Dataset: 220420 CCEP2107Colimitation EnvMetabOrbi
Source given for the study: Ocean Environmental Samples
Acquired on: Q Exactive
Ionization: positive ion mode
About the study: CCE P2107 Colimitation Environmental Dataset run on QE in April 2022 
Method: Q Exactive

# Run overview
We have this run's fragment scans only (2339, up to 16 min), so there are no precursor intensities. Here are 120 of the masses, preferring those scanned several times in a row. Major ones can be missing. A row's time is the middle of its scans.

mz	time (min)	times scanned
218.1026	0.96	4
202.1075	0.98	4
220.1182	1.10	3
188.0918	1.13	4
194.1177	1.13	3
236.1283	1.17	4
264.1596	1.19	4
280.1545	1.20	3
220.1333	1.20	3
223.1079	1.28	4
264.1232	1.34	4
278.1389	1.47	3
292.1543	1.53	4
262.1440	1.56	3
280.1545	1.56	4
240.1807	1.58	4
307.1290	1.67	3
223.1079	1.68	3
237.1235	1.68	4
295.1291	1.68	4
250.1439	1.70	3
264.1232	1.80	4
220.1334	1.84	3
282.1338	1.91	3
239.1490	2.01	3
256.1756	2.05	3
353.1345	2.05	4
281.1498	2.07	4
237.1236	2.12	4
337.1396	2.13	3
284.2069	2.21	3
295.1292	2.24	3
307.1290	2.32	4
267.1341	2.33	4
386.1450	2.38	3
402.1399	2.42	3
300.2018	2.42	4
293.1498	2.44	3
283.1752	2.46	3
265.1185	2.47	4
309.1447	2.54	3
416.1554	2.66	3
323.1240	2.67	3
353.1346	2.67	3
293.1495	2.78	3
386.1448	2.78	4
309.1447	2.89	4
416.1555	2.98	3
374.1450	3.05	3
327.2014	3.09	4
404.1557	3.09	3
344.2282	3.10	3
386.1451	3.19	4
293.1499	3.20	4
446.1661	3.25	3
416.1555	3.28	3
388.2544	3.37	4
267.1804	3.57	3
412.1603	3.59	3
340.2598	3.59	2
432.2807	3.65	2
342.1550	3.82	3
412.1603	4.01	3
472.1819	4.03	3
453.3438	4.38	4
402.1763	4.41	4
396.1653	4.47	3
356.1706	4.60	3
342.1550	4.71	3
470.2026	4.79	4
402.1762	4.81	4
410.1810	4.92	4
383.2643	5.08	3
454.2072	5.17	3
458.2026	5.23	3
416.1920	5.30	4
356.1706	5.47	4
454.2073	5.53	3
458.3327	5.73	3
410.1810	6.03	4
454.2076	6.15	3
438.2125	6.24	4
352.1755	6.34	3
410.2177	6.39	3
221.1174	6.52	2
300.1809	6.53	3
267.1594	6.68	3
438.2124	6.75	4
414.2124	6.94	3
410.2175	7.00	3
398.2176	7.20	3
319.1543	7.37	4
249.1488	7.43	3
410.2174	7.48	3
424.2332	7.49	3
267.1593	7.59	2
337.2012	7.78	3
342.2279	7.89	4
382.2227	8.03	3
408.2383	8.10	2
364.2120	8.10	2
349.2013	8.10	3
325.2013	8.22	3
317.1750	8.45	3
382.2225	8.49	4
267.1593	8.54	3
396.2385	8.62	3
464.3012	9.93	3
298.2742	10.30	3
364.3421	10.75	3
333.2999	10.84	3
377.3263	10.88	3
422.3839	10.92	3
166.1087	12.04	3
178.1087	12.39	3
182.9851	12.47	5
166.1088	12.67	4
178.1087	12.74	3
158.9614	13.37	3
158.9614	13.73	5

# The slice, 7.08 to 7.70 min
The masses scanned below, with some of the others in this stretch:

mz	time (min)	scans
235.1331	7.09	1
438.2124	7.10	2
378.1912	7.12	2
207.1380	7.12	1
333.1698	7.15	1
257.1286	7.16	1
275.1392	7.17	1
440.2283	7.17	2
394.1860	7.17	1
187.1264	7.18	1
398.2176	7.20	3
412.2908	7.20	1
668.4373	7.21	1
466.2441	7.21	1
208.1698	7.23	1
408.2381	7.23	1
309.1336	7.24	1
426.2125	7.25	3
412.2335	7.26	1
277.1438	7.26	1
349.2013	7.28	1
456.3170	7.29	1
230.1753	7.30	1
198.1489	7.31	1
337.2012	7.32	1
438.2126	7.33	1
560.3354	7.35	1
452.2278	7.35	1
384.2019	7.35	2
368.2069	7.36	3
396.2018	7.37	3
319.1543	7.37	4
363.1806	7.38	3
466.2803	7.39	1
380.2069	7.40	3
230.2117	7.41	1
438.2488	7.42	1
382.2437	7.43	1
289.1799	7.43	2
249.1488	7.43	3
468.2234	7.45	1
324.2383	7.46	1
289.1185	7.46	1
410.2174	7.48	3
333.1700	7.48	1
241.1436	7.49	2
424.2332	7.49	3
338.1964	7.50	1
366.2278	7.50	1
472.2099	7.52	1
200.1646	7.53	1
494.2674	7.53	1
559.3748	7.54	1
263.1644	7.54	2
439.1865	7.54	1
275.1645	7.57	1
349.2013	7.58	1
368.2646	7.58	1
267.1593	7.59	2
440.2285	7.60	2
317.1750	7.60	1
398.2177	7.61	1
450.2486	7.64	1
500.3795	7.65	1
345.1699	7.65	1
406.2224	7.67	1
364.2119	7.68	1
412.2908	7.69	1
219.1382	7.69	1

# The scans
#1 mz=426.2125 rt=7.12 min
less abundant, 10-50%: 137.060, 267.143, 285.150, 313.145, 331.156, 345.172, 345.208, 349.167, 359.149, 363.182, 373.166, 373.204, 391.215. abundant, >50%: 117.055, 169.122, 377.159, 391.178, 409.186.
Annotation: Likely formula C21H28O8 ([M+NH4]+, ion C21H32NO8+). Estimated probability 0.97.
Fragment ions: 117.055 C5H9O3+; 137.060 C8H9O2+; 169.122 C10H17O2+; 267.143 C11H23O7+; 359.149 C20H23O6+; 373.166 C21H25O6+ (2 H2O + NH3 lost); 377.159 C20H25O7+; 409.186 C21H29O8+ (NH3 lost)

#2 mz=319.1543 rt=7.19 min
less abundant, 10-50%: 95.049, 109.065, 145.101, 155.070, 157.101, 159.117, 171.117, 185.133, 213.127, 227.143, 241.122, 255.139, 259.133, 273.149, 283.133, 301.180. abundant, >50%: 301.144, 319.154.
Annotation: Ion formula C18H23O5+; adduct and structure open. May be an in-source fragment. Estimated probability 1.00.
Fragment ions: 95.049 C6H7O+; 109.065 C7H9O+; 145.101 C11H13+; 155.070 C8H11O3+; 157.101 C12H13+; 159.117 C12H15+; 171.117 C13H15+; 185.133 C14H17+; 213.127 C15H17O+; 227.143 C16H19O+ (C2H4O4 lost); 241.122 C16H17O2+ (C2H6O3 lost); 255.139 C17H19O2+ (CH2O2 + H2O lost); 259.133 C16H19O3+ (C2H4O2 lost); 273.149 C17H21O3+ (CH2O2 lost); 283.133 C18H19O3+ (2 H2O lost); 301.144 C18H21O4+ (H2O lost); 319.154 C18H23O5+ precursor

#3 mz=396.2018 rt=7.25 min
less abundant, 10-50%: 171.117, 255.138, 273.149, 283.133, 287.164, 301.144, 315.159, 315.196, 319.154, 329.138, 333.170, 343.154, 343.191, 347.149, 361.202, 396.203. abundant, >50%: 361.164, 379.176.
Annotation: Likely formula C20H26O7 ([M+NH4]+, ion C20H30NO7+). Estimated probability 0.99.
Fragment ions: 171.117 C13H15+; 255.138 C17H19O2+; 273.149 C17H21O3+; 283.133 C18H19O3+; 287.164 C18H23O3+; 301.144 C18H21O4+; 315.159 C19H23O4+; 319.154 C18H23O5+ (C2H7NO2 lost); 329.138 C19H21O5+; 333.170 C19H25O5+ (CH5NO2 lost); 343.154 C20H23O5+ (2 H2O + NH3 lost); 347.149 C19H23O6+; 361.164 C20H25O6+ (H2O + NH3 lost); 379.176 C20H27O7+ (NH3 lost); 396.203 C20H30NO7+ precursor

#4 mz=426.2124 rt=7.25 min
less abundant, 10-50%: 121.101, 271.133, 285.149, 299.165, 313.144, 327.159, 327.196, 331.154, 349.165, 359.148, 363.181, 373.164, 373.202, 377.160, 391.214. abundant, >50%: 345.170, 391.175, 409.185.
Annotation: Likely formula C21H28O8 ([M+NH4]+, ion C21H32NO8+). Estimated probability 0.98.
Fragment ions: 121.101 C9H13+; 285.149 C18H21O3+; 299.165 C19H23O3+; 313.144 C19H21O4+; 327.159 C20H23O4+; 331.154 C19H23O5+; 345.170 C20H25O5+; 349.165 C19H25O6+ (C2H7NO2 lost); 359.148 C20H23O6+; 363.181 C20H27O6+ (CH5NO2 lost); 373.164 C21H25O6+ (2 H2O + NH3 lost); 377.160 C20H25O7+; 391.175 C21H27O7+ (H2O + NH3 lost)

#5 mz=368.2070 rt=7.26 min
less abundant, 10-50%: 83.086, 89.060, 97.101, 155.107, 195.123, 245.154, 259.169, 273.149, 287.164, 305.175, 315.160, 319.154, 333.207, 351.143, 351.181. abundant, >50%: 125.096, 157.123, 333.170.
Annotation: Ion formula C19H30NO6+; adduct and structure open. Estimated probability 1.00.
Fragment ions: 83.086 C6H11+; 89.060 C4H9O2+; 97.101 C7H13+; 125.096 C8H13O+; 155.107 C9H15O2+; 157.123 C9H17O2+; 195.123 C8H19O5+; 245.154 C16H21O2+; 259.169 C17H23O2+; 273.149 C17H21O3+; 287.164 C18H23O3+; 305.175 C18H25O4+ (CH5NO2 lost); 315.160 C19H23O4+ (2 H2O + NH3 lost); 319.154 C18H23O5+; 333.170 C19H25O5+ (H2O + NH3 lost); 351.181 C19H27O6+ (NH3 lost)

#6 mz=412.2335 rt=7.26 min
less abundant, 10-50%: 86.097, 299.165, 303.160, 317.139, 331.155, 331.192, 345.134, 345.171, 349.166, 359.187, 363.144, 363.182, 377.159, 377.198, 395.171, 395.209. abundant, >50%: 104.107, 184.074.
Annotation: Fragments with one fitting formula: 104.107 C5H14NO+, 86.097 C5H12N+. Often a marker: 104.107 (choline); isomers are possible. Formula: undetermined. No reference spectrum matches.

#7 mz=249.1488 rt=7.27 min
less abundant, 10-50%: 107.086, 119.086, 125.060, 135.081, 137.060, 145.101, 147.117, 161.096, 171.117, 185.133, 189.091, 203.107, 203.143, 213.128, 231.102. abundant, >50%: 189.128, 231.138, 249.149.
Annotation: Likely formula C15H20O3 ([M+H]+, ion C15H21O3+). Estimated probability 0.79.
Fragment ions: 107.086 C8H11+; 119.086 C9H11+; 125.060 C7H9O2+; 135.081 C9H11O+; 137.060 C8H9O2+; 145.101 C11H13+; 147.117 C11H15+; 161.096 C11H13O+ (C4H8O2 lost); 171.117 C13H15+ (C2H6O3 lost); 185.133 C14H17+ (CH2O2 + H2O lost); 189.091 C12H13O2+ (C3H8O lost); 189.128 C13H17O+ (C2H4O2 lost); 203.107 C13H15O2+ (C2H6O lost); 203.143 C14H19O+ (CH2O2 lost); 213.128 C15H17O+ (2 H2O lost); 231.138 C15H19O2+ (H2O lost); 249.149 C15H21O3+ precursor

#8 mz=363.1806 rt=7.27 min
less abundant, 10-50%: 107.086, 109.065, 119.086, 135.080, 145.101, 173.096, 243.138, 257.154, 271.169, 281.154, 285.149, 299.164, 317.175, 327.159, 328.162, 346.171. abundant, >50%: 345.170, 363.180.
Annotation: Ion formula C20H27O6+; adduct and structure open. Estimated probability 1.00.
Fragment ions: 107.086 C8H11+; 109.065 C7H9O+; 119.086 C9H11+; 135.080 C9H11O+; 145.101 C11H13+; 173.096 C12H13O+; 243.138 C16H19O2+; 257.154 C17H21O2+; 271.169 C18H23O2+ (C2H4O4 lost); 281.154 C19H21O2+; 285.149 C18H21O3+ (C2H6O3 lost); 299.164 C19H23O3+ (CH2O2 + H2O lost); 317.175 C19H25O4+ (CH2O2 lost); 327.159 C20H23O4+ (2 H2O lost); 345.170 C20H25O5+ (H2O lost); 363.180 C20H27O6+ precursor

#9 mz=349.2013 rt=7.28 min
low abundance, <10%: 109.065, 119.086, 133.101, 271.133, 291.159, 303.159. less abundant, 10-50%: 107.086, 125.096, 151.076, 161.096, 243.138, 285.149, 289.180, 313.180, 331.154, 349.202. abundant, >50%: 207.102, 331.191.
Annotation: Ion formula C20H29O5+; adduct and structure open. Estimated probability 1.00.
Fragment ions: 107.086 C8H11+; 109.065 C7H9O+; 119.086 C9H11+; 125.096 C8H13O+; 133.101 C10H13+; 151.076 C9H11O2+; 161.096 C11H13O+; 207.102 C12H15O3+; 243.138 C16H19O2+; 271.133 C17H19O3+; 285.149 C18H21O3+; 289.180 C18H25O3+ (C2H4O2 lost); 291.159 C17H23O4+ (C3H6O lost); 303.159 C18H23O4+ (C2H6O lost); 313.180 C20H25O3+ (2 H2O lost); 331.191 C20H27O4+ (H2O lost); 349.202 C20H29O5+ precursor

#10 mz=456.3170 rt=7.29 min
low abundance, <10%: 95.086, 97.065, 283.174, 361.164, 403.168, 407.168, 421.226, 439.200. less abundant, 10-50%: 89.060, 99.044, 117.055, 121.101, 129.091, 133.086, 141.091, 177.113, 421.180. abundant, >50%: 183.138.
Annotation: Ion formula probably C21H46NO9+. Estimated probability 0.53.
Fragment ions: 89.060 C4H9O2+; 95.086 C7H11+; 97.065 C6H9O+; 99.044 C5H7O2+; 117.055 C5H9O3+; 121.101 C9H13+; 129.091 C7H13O2+; 133.086 C6H13O3+; 141.091 C8H13O2+; 177.113 C8H17O4+; 183.138 C11H19O2+; 283.174 C12H27O7+

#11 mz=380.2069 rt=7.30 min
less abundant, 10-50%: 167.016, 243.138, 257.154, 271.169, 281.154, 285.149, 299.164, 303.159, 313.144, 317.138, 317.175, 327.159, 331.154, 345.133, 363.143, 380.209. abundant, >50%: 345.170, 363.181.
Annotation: Likely formula C20H26O6 ([M+NH4]+, ion C20H30NO6+). Estimated probability 0.98.
Fragment ions: 243.138 C16H19O2+; 257.154 C17H21O2+; 271.169 C18H23O2+; 281.154 C19H21O2+; 285.149 C18H21O3+; 299.164 C19H23O3+; 303.159 C18H23O4+ (C2H7NO2 lost); 313.144 C19H21O4+; 317.138 C18H21O5+; 317.175 C19H25O4+ (CH5NO2 lost); 327.159 C20H23O4+ (2 H2O + NH3 lost); 331.154 C19H23O5+; 345.170 C20H25O5+ (H2O + NH3 lost); 363.181 C20H27O6+ (NH3 lost); 380.209 C20H30NO6+ precursor

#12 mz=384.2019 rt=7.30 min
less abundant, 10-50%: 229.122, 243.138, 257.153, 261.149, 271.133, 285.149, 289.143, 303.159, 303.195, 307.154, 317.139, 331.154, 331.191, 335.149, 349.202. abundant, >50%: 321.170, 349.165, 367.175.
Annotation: Likely formula C19H26O7 ([M+NH4]+, ion C19H30NO7+). Estimated probability 0.95.
Fragment ions: 243.138 C16H19O2+; 257.153 C17H21O2+; 261.149 C16H21O3+; 271.133 C17H19O3+; 285.149 C18H21O3+; 289.143 C17H21O4+; 303.159 C18H23O4+; 307.154 C17H23O5+ (C2H7NO2 lost); 317.139 C18H21O5+; 321.170 C18H25O5+ (CH5NO2 lost); 331.154 C19H23O5+ (2 H2O + NH3 lost); 335.149 C18H23O6+; 349.165 C19H25O6+ (H2O + NH3 lost); 367.175 C19H27O7+ (NH3 lost)

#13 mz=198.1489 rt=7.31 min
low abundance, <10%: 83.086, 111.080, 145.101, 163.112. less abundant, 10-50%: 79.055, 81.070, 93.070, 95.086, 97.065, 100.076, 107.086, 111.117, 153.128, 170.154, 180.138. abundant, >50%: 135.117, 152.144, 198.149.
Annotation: Ion formula C11H20NO2+; adduct and structure open. Estimated probability 1.00.
Fragment ions: 79.055 C6H7+; 81.070 C6H9+; 83.086 C6H11+; 93.070 C7H9+; 95.086 C7H11+; 97.065 C6H9O+; 100.076 C5H10NO+ (C6H10O lost); 107.086 C8H11+ (C3H9NO2 lost); 111.080 C7H11O+ (C4H9NO lost); 111.117 C8H15+ (C3H5NO2 lost); 135.117 C10H15+ (CH5NO2 lost); 145.101 C11H13+ (2 H2O + NH3 lost); 152.144 C10H18N+ (CH2O2 lost); 153.128 C10H17O+ (CH3NO lost); 163.112 C11H15O+ (H2O + NH3 lost); 170.154 C10H20NO+ (CO lost); 180.138 C11H18NO+ (H2O lost); 198.149 C11H20NO2+ precursor

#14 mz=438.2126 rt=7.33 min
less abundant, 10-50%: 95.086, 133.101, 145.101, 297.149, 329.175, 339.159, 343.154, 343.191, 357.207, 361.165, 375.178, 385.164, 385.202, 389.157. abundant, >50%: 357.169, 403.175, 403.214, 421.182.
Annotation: Likely formula C22H28O8 ([M+NH4]+, ion C22H32NO8+). Estimated probability 0.95.
Fragment ions: 95.086 C7H11+; 133.101 C10H13+; 145.101 C11H13+; 297.149 C19H21O3+; 329.175 C20H25O4+; 339.159 C21H23O4+; 343.154 C20H23O5+; 343.191 C21H27O4+ (CH5NO4 lost); 357.169 C21H25O5+; 361.165 C20H25O6+ (C2H7NO2 lost); 385.164 C22H25O6+ (2 H2O + NH3 lost); 403.175 C22H27O7+ (H2O + NH3 lost)

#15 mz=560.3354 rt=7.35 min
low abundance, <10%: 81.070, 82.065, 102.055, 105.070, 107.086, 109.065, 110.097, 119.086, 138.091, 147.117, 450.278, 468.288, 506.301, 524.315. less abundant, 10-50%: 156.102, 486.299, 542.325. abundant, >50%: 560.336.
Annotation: Mass differences fit H2O to 542.325, 2 H2O to 524.315. Formula candidates: C28H51NO8P+, score 0.86; C33H47NNaO5+, score 0.09. Top candidate: [M+H]+ of C28H50NO8P. Assuming C28H51NO8P+: peaks explained: 542.325 C28H49NO7P+, 524.315 C28H47NO6P+, 486.299 C25H45NO6P+, 468.288 C25H43NO5P+, 450.278 C25H41NO4P+, 156.102 C8H14NO2+, 147.117 C11H15+, 138.091 C8H12NO+, 119.086 C9H11+, 110.097 C7H12N+, 109.065 C7H9O+, 107.086 C8H11+, 105.070 C8H9+, 102.055 C4H8NO2+, 82.065 C5H8N+, 81.070 C6H9+. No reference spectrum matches.

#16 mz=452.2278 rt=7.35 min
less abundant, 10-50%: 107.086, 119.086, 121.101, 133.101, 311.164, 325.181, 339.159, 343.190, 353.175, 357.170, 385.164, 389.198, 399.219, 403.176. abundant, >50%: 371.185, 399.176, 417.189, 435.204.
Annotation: Likely formula C23H30O8 ([M+NH4]+, ion C23H34NO8+). Estimated probability 0.98.
Fragment ions: 107.086 C8H11+; 119.086 C9H11+; 121.101 C9H13+; 133.101 C10H13+; 311.164 C20H23O3+; 325.181 C21H25O3+; 339.159 C21H23O4+; 353.175 C22H25O4+; 357.170 C21H25O5+; 371.185 C22H27O5+; 385.164 C22H25O6+; 403.176 C22H27O7+

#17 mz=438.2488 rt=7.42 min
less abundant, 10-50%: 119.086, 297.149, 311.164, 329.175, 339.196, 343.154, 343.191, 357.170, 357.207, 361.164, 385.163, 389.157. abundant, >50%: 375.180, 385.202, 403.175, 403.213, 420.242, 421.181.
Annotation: Likely formula C23H32O7 ([M+NH4]+, ion C23H36NO7+). Estimated probability 0.95.
Fragment ions: 119.086 C9H11+; 311.164 C20H23O3+; 329.175 C20H25O4+; 339.196 C22H27O3+; 343.154 C20H23O5+; 343.191 C21H27O4+; 357.170 C21H25O5+; 357.207 C22H29O4+; 361.164 C20H25O6+; 375.180 C21H27O6+; 385.202 C23H29O5+ (2 H2O + NH3 lost)

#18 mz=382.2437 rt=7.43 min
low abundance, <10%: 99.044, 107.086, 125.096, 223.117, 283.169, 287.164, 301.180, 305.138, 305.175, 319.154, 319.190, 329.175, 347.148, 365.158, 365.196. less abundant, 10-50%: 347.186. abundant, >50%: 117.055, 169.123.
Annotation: Likely formula C17H32O8 ([M+NH4]+, ion C17H36NO8+). Estimated probability 0.80.
Fragment ions: 99.044 C5H7O2+; 117.055 C5H9O3+; 169.123 C10H17O2+

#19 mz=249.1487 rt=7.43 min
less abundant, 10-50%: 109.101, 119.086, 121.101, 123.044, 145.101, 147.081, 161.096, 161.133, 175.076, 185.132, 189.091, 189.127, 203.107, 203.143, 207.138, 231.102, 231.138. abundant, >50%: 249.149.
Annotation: Likely formula C15H20O3 ([M+H]+, ion C15H21O3+). Estimated probability 0.84.
Fragment ions: 109.101 C8H13+; 119.086 C9H11+; 121.101 C9H13+; 123.044 C7H7O2+; 145.101 C11H13+; 147.081 C10H11O+; 161.096 C11H13O+ (C4H8O2 lost); 161.133 C12H17+ (C3H4O3 lost); 175.076 C11H11O2+ (C4H10O lost); 185.132 C14H17+ (CH2O2 + H2O lost); 189.091 C12H13O2+ (C3H8O lost); 189.127 C13H17O+ (C2H4O2 lost); 203.107 C13H15O2+ (C2H6O lost); 203.143 C14H19O+ (CH2O2 lost); 207.138 C13H19O2+ (C2H2O lost); 231.138 C15H19O2+ (H2O lost); 249.149 C15H21O3+ precursor
Ranked candidates for C15H20O3 [M+H]+: parthenolide, C=C1C(=O)OC2C1CCC(C)=CCCC1(C)OC21, p=0.45; CC1=CCCC2(C)OC2C(=O)C2C(C)=COC2C1, p=0.06; none of these, p=0.49

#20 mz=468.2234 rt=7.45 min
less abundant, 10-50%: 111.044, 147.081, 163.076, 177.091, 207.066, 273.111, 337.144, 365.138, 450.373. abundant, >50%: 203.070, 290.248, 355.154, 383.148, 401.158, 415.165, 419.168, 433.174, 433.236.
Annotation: Ion formula C23H34NO9+; adduct and structure open. Estimated probability 0.99.
Fragment ions: 111.044 C6H7O2+; 147.081 C10H11O+; 163.076 C10H11O2+; 177.091 C11H13O2+; 203.070 C12H11O3+; 207.066 C11H11O4+; 290.248 C19H32NO+; 337.144 C21H21O4+; 355.154 C21H23O5+; 365.138 C22H21O5+

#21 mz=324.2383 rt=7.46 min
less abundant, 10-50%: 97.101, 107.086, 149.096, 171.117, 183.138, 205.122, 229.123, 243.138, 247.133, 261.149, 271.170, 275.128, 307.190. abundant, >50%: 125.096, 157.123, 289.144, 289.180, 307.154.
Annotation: Ion formula probably C15H34NO6+. Some main peaks are unassigned, so the spectrum may be mixed.

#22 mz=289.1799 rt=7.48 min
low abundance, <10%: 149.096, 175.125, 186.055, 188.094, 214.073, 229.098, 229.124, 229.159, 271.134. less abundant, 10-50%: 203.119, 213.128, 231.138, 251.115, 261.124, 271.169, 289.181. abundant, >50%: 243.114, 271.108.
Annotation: Ion formula probably C18H25O3+.

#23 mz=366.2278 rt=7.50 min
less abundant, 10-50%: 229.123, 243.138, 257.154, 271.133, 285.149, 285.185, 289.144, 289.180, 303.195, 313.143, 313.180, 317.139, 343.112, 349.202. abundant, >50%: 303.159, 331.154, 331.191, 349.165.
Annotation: Likely formula C20H28O5 ([M+NH4]+, ion C20H32NO5+). Estimated probability 0.97.
Fragment ions: 257.154 C17H21O2+; 271.133 C17H19O3+; 285.149 C18H21O3+; 285.185 C19H25O2+; 289.144 C17H21O4+; 289.180 C18H25O3+ (C2H7NO2 lost); 303.159 C18H23O4+; 303.195 C19H27O3+ (CH5NO2 lost); 313.180 C20H25O3+ (2 H2O + NH3 lost); 331.191 C20H27O4+ (H2O + NH3 lost); 349.202 C20H29O5+ (NH3 lost)

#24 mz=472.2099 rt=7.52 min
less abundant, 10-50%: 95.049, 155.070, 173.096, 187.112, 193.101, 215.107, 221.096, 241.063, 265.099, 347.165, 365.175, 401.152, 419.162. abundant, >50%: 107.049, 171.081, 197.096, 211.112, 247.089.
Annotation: Ion formula probably C23H35ClNO7+. Estimated probability 0.65.
Fragment ions: 95.049 C6H7O+; 107.049 C7H7O+; 155.070 C8H11O3+; 171.081 C12H11O+; 173.096 C12H13O+; 187.112 C13H15O+; 193.101 C15H13+; 197.096 C14H13O+; 211.112 C15H15O+; 215.107 C14H15O2+; 221.096 C16H13O+; 241.063 C12H14ClO3+; 247.089 C15H16ClO+; 265.099 C15H18ClO2+; 347.165 C20H26ClNO2+•; 365.175 C20H28ClNO3+•; 401.152 C23H26ClO4+; 419.162 C23H28ClO5+ (2 H2O + NH3 lost)

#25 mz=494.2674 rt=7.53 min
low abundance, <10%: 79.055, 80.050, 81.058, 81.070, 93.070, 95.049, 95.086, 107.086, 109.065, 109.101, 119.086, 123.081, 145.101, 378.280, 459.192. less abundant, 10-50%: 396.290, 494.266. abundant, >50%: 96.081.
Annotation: Mass differences fit H3PO4 to 396.290. Formula candidates: C26H41NO6P+, score 0.84. Top candidate: [M+H]+ of C26H40NO6P. Assuming C26H41NO6P+: fragments: 396.290 C26H38NO2+, 119.086 C9H11+, 107.086 C8H11+, 96.081 C6H10N+, 95.049 C6H7O+. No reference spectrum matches.

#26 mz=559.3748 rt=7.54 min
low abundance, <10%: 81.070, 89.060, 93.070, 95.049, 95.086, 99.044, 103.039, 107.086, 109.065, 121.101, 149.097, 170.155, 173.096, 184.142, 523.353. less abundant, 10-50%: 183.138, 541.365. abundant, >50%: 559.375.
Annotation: Ion formula probably C32H51N2O6+. Estimated probability 0.57.
Fragment ions: 81.070 C6H9+; 93.070 C7H9+; 95.049 C6H7O+; 95.086 C7H11+; 99.044 C5H7O2+; 103.039 C4H7O3+; 107.086 C8H11+; 109.065 C7H9O+; 121.101 C9H13+; 149.097 C10H13O+; 170.155 C10H20NO+; 173.096 C12H13O+; 183.138 C11H19O2+; 523.353 C32H47N2O4+ (2 H2O lost); 541.365 C32H49N2O5+ (H2O lost); 559.375 C32H51N2O6+ precursor

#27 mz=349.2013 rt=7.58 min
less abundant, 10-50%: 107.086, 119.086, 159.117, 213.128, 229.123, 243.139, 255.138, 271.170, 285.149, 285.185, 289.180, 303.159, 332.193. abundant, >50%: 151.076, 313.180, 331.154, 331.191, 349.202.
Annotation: Elutes with scan 23, and together they fit one molecule, C20H28O5, as [M+NH4]+ there and [M+H]+ here. That would make the ion C20H29O5+.
Fragment ions: 107.086 C8H11+; 119.086 C9H11+; 151.076 C9H11O2+; 159.117 C12H15+; 213.128 C15H17O+; 229.123 C15H17O2+; 243.139 C16H19O2+; 255.138 C17H19O2+; 271.170 C18H23O2+ (C2H6O3 lost); 285.149 C18H21O3+; 285.185 C19H25O2+ (CH2O2 + H2O lost); 289.180 C18H25O3+ (C2H4O2 lost); 303.159 C18H23O4+ (C2H6O lost); 313.180 C20H25O3+ (2 H2O lost); 331.191 C20H27O4+ (H2O lost); 349.202 C20H29O5+ precursor

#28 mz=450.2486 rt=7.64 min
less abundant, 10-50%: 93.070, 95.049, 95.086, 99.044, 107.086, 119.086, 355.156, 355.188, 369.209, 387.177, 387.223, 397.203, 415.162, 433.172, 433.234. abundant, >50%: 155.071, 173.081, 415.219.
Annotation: Ion formula probably C24H36NO7+. Estimated probability 0.81.
Fragment ions: 93.070 C7H9+; 95.049 C6H7O+; 95.086 C7H11+; 99.044 C5H7O2+; 107.086 C8H11+; 119.086 C9H11+; 155.071 C8H11O3+; 173.081 C8H13O4+

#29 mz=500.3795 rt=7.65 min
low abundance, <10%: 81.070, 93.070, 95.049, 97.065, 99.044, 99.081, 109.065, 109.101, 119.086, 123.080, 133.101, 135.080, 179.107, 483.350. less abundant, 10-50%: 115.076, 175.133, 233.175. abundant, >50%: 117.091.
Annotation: Likely PPG (8), CC(O)COC(C)COC(C)COC(C)COC(C)COC(C)COC(C)COC(C)CO (C24H50O9, [M+NH4]+). Estimated probability 0.71.
Fragment ions: 81.070 C6H9+; 93.070 C7H9+; 95.049 C6H7O+; 97.065 C6H9O+; 99.044 C5H7O2+; 99.081 C6H11O+; 109.065 C7H9O+; 109.101 C8H13+; 115.076 C6H11O2+; 117.091 C6H13O2+; 119.086 C9H11+; 123.080 C8H11O+; 133.101 C10H13+; 135.080 C9H11O+; 175.133 C9H19O3+; 179.107 C11H15O2+; 233.175 C12H25O4+
Ranked candidates for C24H50O9 [M+NH4]+: PPG (8), CC(O)COC(C)COC(C)COC(C)COC(C)COC(C)COC(C)COC(C)CO, p=0.71; OCCCOCCCOCCCOCCCOCCCOCCCOCCCOCCCO, p=0.05; CC(O)COC(C)COC(C)COC(C)COCC(C)OCC(C)OCC(C)OCC(C)O, p=0.04; none of these, p=0.20

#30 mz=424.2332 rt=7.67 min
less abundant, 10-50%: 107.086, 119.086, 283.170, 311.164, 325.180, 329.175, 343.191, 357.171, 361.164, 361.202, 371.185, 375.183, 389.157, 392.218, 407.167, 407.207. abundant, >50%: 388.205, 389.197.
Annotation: Likely formula C22H30O7 ([M+NH4]+, ion C22H34NO7+). Estimated probability 0.90.
Fragment ions: 107.086 C8H11+; 119.086 C9H11+; 283.170 C19H23O2+; 311.164 C20H23O3+; 325.180 C21H25O3+; 329.175 C20H25O4+; 343.191 C21H27O4+; 357.171 C21H25O5+; 361.164 C20H25O6+; 361.202 C21H29O5+ (CH5NO2 lost); 371.185 C22H27O5+ (2 H2O + NH3 lost); 389.197 C22H29O6+ (H2O + NH3 lost); 407.207 C22H31O7+ (NH3 lost)

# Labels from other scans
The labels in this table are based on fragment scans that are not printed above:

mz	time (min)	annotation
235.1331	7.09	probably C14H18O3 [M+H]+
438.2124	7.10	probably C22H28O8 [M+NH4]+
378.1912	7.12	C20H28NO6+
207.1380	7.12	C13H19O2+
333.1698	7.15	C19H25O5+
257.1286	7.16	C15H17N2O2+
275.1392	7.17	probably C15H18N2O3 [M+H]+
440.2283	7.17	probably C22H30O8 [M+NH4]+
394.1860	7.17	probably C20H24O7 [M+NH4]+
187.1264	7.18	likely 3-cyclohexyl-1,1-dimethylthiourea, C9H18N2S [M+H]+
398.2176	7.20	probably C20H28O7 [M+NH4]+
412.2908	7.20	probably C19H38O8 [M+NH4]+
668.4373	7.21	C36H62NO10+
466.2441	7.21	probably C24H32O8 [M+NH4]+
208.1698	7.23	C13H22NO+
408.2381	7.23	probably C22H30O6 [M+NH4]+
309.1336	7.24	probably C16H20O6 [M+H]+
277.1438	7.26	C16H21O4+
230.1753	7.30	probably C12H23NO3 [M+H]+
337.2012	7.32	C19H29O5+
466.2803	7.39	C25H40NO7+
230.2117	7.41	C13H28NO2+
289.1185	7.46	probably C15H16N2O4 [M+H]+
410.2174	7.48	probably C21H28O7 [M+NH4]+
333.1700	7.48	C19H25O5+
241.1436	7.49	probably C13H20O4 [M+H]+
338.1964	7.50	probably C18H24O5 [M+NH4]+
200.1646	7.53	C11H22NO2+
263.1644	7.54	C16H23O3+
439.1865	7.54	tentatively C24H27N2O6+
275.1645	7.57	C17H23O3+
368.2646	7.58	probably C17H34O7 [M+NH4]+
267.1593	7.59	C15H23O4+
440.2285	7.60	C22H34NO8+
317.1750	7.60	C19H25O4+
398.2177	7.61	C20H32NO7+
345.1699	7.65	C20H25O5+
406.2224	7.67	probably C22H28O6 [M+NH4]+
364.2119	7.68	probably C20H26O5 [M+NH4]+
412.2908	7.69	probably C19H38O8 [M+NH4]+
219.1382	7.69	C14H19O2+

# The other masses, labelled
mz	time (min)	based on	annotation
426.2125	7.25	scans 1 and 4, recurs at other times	probably C21H28O8 [M+NH4]+ (perhaps background, or a peak's tail)
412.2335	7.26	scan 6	not assigned
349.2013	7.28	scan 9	C20H29O5+
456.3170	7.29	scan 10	tentatively C21H46NO9+
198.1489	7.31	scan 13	C11H20NO2+
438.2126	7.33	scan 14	probably C22H28O8 [M+NH4]+
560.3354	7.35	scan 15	not assigned
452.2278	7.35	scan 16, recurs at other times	probably C23H30O8 [M+NH4]+ (perhaps background, or a peak's tail)
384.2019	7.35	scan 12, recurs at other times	probably C19H26O7 [M+NH4]+ (perhaps background, or a peak's tail)
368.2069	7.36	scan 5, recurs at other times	C19H30NO6+ (perhaps background, or a peak's tail)
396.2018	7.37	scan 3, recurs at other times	probably C20H26O7 [M+NH4]+ (perhaps background, or a peak's tail)
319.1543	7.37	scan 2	C18H23O5+
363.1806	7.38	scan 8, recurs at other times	C20H27O6+ (perhaps background, or a peak's tail)
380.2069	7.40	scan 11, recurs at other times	probably C20H26O6 [M+NH4]+ (perhaps background, or a peak's tail)
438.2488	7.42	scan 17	probably C23H32O7 [M+NH4]+
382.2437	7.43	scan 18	probably C17H32O8 [M+NH4]+
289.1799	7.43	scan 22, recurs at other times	tentatively C18H25O3+ (perhaps background, or a peak's tail)
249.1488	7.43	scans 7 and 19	probably C15H20O3 [M+H]+
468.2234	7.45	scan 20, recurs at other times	C23H34NO9+ (perhaps background, or a peak's tail)
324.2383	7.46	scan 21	tentatively C15H34NO6+ (the spectrum may be mixed)
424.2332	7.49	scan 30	probably C22H30O7 [M+NH4]+
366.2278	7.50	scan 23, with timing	probably [M+NH4]+ of the molecule that gives 349.2013 (C20H28O5)
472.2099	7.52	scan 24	tentatively C23H35ClNO7+
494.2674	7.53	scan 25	not assigned
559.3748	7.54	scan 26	tentatively C32H51N2O6+
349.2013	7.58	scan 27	probably C20H28O5 [M+H]+
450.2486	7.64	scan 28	tentatively C24H36NO7+
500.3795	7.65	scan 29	likely PPG (8), C24H50O9 [M+NH4]+, usually a lab contaminant

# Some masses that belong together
- At 7.58 min, 2 masses probably come from one molecule, C20H28O5: 349.2013 [M+H]+ and 366.2278 [M+NH4]+.